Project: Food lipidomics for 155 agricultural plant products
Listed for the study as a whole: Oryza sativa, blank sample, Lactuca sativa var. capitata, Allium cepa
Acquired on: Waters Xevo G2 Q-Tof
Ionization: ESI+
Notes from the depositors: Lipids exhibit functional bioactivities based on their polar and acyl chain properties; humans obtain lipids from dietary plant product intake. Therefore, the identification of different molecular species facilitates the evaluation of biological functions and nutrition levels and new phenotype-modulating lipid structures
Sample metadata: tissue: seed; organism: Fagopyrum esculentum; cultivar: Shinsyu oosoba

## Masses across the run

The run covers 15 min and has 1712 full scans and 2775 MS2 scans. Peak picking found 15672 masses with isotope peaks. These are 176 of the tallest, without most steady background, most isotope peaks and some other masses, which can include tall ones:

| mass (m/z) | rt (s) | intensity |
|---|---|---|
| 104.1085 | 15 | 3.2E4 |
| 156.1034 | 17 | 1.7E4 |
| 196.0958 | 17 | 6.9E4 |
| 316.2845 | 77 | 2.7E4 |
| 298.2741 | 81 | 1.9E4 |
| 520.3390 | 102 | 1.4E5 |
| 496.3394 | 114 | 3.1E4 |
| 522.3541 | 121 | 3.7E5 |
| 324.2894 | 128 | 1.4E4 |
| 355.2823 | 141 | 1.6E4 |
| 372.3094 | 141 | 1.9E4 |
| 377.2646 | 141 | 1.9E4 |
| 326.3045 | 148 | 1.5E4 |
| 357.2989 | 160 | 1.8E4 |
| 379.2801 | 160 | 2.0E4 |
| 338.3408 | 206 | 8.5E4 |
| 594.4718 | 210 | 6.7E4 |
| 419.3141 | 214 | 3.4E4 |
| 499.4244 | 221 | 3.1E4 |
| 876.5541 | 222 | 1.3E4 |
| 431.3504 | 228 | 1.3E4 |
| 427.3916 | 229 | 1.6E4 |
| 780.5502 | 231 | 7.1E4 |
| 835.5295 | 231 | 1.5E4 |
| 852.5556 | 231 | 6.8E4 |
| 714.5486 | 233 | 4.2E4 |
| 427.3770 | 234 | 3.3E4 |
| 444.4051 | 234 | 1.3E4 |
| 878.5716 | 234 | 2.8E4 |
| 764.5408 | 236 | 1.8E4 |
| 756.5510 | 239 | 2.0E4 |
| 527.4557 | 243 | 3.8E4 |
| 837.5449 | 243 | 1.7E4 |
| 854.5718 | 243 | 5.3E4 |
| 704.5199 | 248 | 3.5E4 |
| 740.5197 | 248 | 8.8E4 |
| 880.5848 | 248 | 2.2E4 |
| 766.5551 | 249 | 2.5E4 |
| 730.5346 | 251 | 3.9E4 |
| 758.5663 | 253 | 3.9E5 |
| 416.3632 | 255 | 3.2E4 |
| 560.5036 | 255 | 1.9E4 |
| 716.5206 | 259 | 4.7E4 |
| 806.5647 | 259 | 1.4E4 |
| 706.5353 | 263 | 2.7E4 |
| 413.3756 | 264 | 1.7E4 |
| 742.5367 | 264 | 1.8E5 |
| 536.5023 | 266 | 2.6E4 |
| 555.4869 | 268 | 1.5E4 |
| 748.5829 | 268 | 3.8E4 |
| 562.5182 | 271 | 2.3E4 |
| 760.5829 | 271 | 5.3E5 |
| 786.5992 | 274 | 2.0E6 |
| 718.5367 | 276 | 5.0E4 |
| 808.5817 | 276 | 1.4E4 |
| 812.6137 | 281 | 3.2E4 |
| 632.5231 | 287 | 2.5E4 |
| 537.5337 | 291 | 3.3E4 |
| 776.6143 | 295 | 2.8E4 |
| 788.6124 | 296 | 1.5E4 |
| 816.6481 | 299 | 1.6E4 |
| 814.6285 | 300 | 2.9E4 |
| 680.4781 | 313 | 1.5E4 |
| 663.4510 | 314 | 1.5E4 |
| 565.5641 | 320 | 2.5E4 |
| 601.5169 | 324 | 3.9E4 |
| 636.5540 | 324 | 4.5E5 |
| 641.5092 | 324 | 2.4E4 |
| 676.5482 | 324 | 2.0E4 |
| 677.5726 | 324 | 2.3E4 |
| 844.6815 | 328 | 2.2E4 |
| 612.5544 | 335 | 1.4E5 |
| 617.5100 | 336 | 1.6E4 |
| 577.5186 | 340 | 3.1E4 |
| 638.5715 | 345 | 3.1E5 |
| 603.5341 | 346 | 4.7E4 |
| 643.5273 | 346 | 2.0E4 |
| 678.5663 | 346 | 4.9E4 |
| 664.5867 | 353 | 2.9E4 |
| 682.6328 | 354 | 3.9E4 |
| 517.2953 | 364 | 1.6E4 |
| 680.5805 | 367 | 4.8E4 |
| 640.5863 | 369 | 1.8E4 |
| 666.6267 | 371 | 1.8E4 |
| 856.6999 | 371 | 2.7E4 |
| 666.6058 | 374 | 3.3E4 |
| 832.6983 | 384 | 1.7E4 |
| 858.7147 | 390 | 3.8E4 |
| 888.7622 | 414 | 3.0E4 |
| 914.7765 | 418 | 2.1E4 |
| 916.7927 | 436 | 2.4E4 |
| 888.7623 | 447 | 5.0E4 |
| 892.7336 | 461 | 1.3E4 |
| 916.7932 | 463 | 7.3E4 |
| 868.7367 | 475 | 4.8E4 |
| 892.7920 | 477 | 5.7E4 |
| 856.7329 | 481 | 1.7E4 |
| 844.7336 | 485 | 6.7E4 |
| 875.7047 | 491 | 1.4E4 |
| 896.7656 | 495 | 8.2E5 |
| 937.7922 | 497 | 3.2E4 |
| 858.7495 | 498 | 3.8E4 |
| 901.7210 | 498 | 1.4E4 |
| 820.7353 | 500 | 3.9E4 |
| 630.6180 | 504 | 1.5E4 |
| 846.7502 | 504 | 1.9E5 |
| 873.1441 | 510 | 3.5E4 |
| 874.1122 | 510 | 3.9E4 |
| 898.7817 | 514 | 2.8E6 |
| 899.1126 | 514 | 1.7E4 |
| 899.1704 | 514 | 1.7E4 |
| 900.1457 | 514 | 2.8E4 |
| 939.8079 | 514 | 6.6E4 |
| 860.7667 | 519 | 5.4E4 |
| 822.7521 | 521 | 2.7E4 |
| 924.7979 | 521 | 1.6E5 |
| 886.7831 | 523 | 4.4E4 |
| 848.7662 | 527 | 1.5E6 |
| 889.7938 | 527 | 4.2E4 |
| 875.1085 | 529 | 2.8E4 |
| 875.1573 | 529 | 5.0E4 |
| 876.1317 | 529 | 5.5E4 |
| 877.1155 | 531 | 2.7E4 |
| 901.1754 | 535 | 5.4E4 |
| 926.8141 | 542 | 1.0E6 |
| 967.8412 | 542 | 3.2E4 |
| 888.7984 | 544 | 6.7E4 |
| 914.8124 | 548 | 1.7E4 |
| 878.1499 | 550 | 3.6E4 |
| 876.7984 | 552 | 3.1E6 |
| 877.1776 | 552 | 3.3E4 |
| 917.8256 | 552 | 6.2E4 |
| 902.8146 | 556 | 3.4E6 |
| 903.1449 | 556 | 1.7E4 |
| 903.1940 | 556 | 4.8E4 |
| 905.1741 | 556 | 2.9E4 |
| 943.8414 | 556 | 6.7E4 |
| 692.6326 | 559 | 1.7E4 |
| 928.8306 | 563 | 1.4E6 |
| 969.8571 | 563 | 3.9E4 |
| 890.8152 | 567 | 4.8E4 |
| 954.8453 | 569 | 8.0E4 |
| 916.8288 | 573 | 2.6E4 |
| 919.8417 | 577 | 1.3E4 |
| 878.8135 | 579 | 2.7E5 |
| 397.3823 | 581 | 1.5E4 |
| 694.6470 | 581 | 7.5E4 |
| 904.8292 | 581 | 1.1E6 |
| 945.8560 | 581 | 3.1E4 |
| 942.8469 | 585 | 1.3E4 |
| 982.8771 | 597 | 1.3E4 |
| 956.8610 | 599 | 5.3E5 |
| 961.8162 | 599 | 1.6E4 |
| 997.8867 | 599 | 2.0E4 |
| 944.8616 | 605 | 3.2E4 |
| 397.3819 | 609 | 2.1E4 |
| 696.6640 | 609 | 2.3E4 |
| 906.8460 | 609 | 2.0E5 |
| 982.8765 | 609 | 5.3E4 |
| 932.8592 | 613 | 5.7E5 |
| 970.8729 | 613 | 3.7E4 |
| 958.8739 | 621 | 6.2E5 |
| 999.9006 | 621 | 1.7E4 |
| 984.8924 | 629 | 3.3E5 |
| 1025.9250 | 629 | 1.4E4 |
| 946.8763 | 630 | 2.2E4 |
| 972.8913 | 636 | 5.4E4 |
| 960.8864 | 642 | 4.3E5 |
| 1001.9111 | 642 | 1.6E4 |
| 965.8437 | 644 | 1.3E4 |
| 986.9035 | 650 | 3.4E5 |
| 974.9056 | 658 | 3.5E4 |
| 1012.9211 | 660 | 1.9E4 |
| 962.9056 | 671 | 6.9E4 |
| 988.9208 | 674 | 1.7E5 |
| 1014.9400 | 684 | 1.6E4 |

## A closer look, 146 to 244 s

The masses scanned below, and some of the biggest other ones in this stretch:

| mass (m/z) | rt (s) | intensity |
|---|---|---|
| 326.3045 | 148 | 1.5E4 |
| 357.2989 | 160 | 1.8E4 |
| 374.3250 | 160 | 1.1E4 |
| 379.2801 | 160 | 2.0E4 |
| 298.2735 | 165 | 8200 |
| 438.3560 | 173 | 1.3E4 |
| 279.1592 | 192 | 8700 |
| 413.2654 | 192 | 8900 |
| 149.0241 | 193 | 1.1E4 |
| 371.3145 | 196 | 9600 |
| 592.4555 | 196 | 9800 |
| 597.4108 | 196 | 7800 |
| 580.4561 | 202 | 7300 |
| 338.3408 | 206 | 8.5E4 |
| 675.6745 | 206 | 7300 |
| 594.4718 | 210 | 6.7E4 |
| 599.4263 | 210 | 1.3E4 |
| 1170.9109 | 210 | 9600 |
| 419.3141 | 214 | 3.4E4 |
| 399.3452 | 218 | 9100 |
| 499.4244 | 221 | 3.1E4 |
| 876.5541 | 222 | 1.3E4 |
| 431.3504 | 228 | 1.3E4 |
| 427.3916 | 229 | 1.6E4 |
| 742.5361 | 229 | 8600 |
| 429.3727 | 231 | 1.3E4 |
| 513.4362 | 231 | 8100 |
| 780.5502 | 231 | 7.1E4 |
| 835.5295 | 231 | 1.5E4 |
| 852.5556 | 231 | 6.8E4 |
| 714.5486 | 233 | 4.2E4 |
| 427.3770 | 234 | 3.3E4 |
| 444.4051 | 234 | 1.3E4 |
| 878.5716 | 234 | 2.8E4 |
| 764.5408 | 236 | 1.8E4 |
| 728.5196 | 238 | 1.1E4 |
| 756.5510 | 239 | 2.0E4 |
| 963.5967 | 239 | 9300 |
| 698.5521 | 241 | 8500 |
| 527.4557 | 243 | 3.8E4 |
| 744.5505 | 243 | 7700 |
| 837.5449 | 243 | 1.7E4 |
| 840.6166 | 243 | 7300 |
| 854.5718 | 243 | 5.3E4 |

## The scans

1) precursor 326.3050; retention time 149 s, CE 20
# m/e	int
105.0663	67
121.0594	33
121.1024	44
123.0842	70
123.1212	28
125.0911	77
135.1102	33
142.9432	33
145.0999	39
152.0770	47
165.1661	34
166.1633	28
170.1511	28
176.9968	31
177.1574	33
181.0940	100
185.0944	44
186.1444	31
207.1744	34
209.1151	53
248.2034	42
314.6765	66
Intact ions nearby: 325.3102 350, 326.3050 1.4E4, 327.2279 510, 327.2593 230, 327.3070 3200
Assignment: Best ion formula, uncertain: C20H40NO2+. Some main peaks are unassigned, so the spectrum may be mixed.

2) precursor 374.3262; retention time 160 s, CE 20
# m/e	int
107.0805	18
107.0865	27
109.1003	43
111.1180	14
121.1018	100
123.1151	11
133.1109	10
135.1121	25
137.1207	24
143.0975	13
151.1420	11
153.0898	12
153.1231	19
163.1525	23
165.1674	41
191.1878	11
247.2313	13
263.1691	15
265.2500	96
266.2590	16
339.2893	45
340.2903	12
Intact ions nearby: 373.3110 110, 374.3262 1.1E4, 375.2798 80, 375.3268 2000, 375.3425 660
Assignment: Best ion formula, uncertain: C21H44NO4+.

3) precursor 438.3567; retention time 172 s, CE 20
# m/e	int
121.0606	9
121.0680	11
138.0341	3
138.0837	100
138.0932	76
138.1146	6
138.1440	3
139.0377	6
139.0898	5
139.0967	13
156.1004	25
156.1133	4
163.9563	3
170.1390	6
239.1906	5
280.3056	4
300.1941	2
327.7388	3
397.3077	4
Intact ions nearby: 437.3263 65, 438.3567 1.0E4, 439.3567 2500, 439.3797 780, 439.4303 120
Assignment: Best ion formula, uncertain: C26H48NO4+. This scan alone may not settle the call. Some main peaks are unassigned, so the spectrum may be mixed.

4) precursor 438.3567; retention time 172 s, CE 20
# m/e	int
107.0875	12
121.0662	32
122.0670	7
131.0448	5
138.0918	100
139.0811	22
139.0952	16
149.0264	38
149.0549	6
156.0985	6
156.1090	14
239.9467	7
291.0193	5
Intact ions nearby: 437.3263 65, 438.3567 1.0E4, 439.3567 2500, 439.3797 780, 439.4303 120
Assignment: Best ion formula, uncertain: C26H48NO4+.

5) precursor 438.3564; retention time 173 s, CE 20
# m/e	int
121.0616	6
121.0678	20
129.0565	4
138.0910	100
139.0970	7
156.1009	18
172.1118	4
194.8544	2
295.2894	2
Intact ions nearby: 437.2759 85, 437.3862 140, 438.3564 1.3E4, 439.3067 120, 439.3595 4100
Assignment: Best ion formula, uncertain: C26H48NO4+. This scan alone may not settle the call. Confidence 0.74.
Assigned peaks: 138.0910: C8H12NO+; 156.1009: C8H14NO2+

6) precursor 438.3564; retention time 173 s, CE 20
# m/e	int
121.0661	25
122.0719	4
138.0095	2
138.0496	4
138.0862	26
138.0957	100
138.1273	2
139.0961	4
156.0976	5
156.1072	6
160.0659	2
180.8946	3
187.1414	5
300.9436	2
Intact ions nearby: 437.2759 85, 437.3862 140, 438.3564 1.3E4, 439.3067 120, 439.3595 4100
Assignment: Best ion formula, uncertain: C26H48NO4+. This scan alone may not settle the call. Some main peaks are unassigned, so the spectrum may be mixed.

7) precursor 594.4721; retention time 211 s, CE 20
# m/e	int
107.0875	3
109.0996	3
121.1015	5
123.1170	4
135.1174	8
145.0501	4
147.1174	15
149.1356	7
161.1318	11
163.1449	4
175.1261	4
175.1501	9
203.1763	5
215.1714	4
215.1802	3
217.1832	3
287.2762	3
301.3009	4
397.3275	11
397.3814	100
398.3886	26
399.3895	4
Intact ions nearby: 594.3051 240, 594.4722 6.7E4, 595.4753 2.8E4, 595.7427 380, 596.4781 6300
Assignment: C35H60O6, [M+NH4]+: Daucosterol or an isomer (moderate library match). CCC(CCC(C)C1CCC2C3CC=C4CC(OC5OC(CO)C(O)C(O)C5O)CCC4(C)C3CCC12C)C(C)C. Class: Lipids and lipid-like molecules / Steroids and steroid derivatives.
Assigned peaks: 121.1015: C9H13+; 135.1174: C10H15+; 147.1174: C11H15+; 161.1318: C12H17+; 397.3814: C29H49+; 398.3886: C29H50+•

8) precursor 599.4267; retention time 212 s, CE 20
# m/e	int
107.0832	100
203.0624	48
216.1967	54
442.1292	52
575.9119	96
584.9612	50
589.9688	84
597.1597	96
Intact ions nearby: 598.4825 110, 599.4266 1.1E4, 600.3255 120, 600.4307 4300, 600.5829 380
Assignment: Appears at about the same time as scan 7, and the two masses fit one molecule, C35H60O6, as [M+NH4]+ there and [M+Na]+ here. The ion is then C35H60NaO6+.

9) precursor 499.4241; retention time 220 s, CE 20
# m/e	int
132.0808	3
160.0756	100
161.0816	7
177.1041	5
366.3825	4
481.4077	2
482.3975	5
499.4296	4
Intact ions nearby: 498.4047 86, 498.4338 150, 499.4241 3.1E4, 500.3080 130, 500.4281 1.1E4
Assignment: Likely N-behenoyl-5-hydroxytryptamide, CCCCCCCCCCCCCCCCCCCCCC(=O)NCCc1c[nH]c2ccc(O)cc12 or a close isomer (C32H54N2O2, [M+H]+). Confidence 0.89. Class: Indoles and derivatives.
Assigned peaks: 160.0756: C10H10NO+; 482.3975: C32H52NO2+ (NH3 lost); 499.4296: C32H55N2O2+ (precursor)

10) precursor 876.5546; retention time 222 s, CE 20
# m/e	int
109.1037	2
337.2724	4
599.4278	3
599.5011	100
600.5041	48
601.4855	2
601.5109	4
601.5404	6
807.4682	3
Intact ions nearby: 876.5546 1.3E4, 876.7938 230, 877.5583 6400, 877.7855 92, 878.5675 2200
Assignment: Lipid: PI 36:4 (C45H79O13P, [M+NH4]+). Only the total of carbons and double bonds is known.
Assigned peaks: 337.2724: C21H37O3+; 599.5011: C39H67O4+; 601.5404: C36H73O6+

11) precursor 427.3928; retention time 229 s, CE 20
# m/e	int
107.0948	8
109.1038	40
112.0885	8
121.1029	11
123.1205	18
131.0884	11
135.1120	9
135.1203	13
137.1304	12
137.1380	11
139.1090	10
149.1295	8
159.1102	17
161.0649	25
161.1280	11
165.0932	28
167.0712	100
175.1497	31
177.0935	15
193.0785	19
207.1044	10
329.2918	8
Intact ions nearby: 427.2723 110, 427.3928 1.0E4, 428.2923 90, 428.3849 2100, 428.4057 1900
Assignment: Best ion formula, uncertain: C30H51O+. Some main peaks are unassigned, so the spectrum may be mixed.

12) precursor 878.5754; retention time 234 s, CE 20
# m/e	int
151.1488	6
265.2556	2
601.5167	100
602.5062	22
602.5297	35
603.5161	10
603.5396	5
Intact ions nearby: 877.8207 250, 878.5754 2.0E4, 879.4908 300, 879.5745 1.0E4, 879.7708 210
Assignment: Composition C45H85NO13P+; not identified further. Confidence 1.00. Class: Glycerophospholipids.
Assigned peaks: 151.1488: C11H19+; 601.5167: C39H69O4+

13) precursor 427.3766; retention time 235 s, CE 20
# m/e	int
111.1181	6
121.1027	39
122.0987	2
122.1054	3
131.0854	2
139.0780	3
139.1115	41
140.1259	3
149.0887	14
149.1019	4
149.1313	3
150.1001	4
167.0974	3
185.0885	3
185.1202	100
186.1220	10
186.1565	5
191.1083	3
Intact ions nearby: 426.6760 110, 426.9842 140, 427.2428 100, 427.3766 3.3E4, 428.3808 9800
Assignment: Composition C26H51O4+; not identified further. This ion alone may not settle the call. Some main peaks are unassigned, so the spectrum may be mixed.

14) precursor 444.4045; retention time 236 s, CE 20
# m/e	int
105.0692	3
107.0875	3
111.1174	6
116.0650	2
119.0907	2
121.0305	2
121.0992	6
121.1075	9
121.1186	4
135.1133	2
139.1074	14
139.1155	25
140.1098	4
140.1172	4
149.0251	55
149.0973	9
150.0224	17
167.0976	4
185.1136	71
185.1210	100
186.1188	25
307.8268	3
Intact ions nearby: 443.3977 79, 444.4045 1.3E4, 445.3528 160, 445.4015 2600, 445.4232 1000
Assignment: Composition C26H54NO4+; not identified further. This scan alone may not settle the call.

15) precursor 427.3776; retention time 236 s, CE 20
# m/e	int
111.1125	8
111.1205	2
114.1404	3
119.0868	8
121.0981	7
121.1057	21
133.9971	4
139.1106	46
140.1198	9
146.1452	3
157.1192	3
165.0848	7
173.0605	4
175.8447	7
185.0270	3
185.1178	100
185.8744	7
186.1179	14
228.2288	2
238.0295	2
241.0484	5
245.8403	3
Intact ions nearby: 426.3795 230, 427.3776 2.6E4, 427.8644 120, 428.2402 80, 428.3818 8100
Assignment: [M+H]+ of C26H50O4; a weak lead is bis (2ethylhexyl) sebacate, CCCCC(CC)COC(=O)CCCCCCCCC(=O)OCC(CC)CCCC or something close to it. Confidence 0.56. Class: Fatty Acyls.
Chance of each structure for C26H50O4 [M+H]+: bis (2ethylhexyl) sebacate, CCCCC(CC)COC(=O)CCCCCCCCC(=O)OCC(CC)CCCC, p=8%; Dioctyl sebacate, CCCCCCCCOC(=O)CCCCCCCCC(=O)OCCCCCCCC, p=7%; none of these, p=85%
Assigned peaks: 185.1178: C10H17O3+

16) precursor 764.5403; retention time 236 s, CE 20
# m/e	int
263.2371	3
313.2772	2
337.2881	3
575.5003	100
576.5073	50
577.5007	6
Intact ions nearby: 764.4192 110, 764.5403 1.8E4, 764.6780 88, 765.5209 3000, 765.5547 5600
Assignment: Level 3: PG 34:2 | C40H75O10P | [M+NH4]+. Only the total of carbons and double bonds is known.
Assigned peaks: 575.5003: C37H67O4+; 577.5007: C33H69O7+

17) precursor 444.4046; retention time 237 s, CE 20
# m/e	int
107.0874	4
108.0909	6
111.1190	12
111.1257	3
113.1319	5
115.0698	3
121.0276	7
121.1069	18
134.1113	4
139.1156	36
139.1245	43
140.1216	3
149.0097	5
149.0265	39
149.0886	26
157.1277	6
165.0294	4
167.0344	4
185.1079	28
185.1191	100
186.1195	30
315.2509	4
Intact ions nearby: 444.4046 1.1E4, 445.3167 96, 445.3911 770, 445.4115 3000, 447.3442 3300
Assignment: Comes out with scan 15, and the two masses fit one molecule, C26H50O4, as [M+H]+ there and [M+NH4]+ here. The ion is then C26H54NO4+.

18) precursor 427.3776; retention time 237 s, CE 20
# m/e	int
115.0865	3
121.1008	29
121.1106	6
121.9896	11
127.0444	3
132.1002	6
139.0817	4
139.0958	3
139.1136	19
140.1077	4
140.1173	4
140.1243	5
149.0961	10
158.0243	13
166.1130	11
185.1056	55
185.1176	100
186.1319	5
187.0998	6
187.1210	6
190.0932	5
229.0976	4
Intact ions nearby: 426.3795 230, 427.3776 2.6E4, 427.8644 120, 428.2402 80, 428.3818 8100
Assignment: Best ion formula, uncertain: C26H51O4+. This ion alone may not settle the call. Confidence 0.60.
Assigned peaks: 121.1008: C9H13+; 149.0961: C10H13O+; 185.1176: C10H17O3+

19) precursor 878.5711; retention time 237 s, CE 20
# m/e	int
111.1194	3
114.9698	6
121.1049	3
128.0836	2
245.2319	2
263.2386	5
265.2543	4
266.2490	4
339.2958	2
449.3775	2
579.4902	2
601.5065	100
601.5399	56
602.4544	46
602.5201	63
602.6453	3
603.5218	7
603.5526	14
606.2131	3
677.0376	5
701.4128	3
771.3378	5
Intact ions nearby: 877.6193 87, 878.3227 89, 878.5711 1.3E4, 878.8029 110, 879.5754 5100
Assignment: Best ion formula, uncertain: C45H85NO13P+. Confidence 0.56.
Assigned peaks: 263.2386: C18H31O+; 265.2543: C18H33O+; 266.2490: C17H32NO+; 601.5399: C36H73O6+; 602.4544: C33H65NO6P+

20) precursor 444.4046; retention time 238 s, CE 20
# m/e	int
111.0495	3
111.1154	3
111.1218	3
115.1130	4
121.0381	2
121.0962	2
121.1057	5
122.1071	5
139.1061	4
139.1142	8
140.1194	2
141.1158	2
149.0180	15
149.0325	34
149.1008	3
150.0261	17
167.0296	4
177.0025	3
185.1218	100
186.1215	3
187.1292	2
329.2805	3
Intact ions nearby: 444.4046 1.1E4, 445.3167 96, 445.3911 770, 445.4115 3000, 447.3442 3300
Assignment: Comes out with scan 15, and the two masses fit one molecule, C26H50O4, as [M+H]+ there and [M+NH4]+ here. So this ion is probably C26H54NO4+.

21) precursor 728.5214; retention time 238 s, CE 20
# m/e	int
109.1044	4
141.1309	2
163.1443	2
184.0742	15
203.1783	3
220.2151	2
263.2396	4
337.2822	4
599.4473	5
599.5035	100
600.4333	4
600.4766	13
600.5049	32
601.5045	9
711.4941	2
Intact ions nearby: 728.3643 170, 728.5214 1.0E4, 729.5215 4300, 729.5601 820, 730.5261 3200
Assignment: [M+NH4]+ of C40H71O8P; a weak lead is CCCCCC=CCC=CCCCCCCCC(=O)OCC(COP(=O)(O)OC)OC(=O)CCCCCCCC=CCC=CCCCCC or something close to it. Confidence 0.64.
Assigned peaks: 184.0742: C5H15NO4P+; 599.5035: C39H67O4+; 600.4766: C34H67NO5P+

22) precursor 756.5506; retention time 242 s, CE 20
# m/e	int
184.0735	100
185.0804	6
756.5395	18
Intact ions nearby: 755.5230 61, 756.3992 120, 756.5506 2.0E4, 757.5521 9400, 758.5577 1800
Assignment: [M+H]+ of PC 34:3, C42H78NO8P. Confidence 0.94.
Assigned peaks: 184.0735: C5H15NO4P+; 185.0804: C9H13O4+

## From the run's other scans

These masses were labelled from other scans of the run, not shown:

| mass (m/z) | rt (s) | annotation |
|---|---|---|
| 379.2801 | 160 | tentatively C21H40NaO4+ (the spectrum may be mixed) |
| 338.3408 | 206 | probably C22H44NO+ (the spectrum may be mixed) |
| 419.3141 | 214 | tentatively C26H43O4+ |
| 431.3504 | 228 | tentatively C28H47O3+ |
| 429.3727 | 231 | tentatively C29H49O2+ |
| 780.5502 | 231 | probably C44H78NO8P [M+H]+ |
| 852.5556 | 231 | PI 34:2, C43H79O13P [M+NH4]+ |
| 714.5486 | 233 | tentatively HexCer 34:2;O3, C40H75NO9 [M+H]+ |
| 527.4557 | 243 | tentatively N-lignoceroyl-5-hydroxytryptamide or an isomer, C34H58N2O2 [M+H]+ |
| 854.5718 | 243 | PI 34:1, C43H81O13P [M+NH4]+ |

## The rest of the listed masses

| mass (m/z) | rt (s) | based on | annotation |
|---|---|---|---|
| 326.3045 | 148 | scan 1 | tentatively C20H40NO2+ (the spectrum may be mixed) |
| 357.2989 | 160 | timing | probably [M+H]+ of the molecule that gives 379.2801 (tentatively C21H40O4) |
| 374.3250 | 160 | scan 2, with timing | probably [M+NH4]+ of the molecule that gives 379.2801 (tentatively C21H40O4) |
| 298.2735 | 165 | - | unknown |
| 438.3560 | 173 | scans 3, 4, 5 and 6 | tentatively C26H48NO4+ (the spectrum may be mixed) |
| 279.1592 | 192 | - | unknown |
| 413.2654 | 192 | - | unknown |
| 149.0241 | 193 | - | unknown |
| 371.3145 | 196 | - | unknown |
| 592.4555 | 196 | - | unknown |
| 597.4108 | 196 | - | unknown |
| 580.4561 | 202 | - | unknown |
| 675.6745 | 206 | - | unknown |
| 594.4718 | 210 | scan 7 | tentatively Daucosterol or an isomer, C35H60O6 [M+NH4]+ |
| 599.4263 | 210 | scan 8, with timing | probably [M+Na]+ of the molecule that gives 594.4718 (tentatively Daucosterol or an isomer) |
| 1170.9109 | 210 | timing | probably [2M+NH4]+ of the molecule that gives 594.4718 (tentatively Daucosterol or an isomer) |
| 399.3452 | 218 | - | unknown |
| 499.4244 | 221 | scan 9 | likely N-behenoyl-5-hydroxytryptamide or an isomer, C32H54N2O2 [M+H]+ |
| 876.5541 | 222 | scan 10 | PI 36:4, C45H79O13P [M+NH4]+ |
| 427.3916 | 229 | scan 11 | tentatively C30H51O+ (the spectrum may be mixed) |
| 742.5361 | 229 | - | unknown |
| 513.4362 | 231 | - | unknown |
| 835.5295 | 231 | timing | probably [M+H]+ of the molecule that gives 852.5556 (PI 34:2) |
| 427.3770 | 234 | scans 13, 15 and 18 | tentatively bis (2ethylhexyl) sebacate or an isomer, C26H50O4 [M+H]+, usually a lab contaminant |
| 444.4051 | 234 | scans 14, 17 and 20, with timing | probably [M+NH4]+ of the molecule that gives 427.3770 (tentatively bis (2ethylhexyl) sebacate or an isomer), usually a lab contaminant |
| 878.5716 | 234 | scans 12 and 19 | C45H85NO13P+ |
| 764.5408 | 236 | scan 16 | PG 34:2 or its isomer BMP, C40H75O10P [M+NH4]+ |
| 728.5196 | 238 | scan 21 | tentatively CCCCCC=CCC=CCCCCCCCC(=O)OCC(COP(=O)(O)OC)OC(=O)CCCCCCCC=CCC=CCCCCC or an isomer, C40H71O8P [M+NH4]+ |
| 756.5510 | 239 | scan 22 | PC 34:3, C42H78NO8P [M+H]+ |
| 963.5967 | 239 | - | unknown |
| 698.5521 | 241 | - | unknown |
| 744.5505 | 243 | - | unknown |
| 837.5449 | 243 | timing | probably [M+H]+ of the molecule that gives 854.5718 (PI 34:1) |
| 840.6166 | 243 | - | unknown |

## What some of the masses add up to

- At 160 s, 3 masses probably come from one molecule, C21H40O4: 379.2801 [M+Na]+, 357.2989 [M+H]+ and 374.3250 [M+NH4]+.
- At 210 s, 3 masses probably come from one molecule, tentatively Daucosterol or an isomer (C35H60O6): 594.4718 [M+NH4]+, 599.4263 [M+Na]+ and 1170.9109 [2M+NH4]+.
- At 231 s, 2 masses probably come from one molecule, PI 34:2 (C43H79O13P): 852.5556 [M+NH4]+ and 835.5295 [M+H]+.
- At 234 s, 2 masses probably come from one molecule, tentatively bis (2ethylhexyl) sebacate or an isomer (C26H50O4), usually a lab contaminant: 427.3770 [M+H]+ and 444.4051 [M+NH4]+.
- At 243 s, 2 masses probably come from one molecule, PI 34:1 (C43H81O13P): 854.5718 [M+NH4]+ and 837.5449 [M+H]+.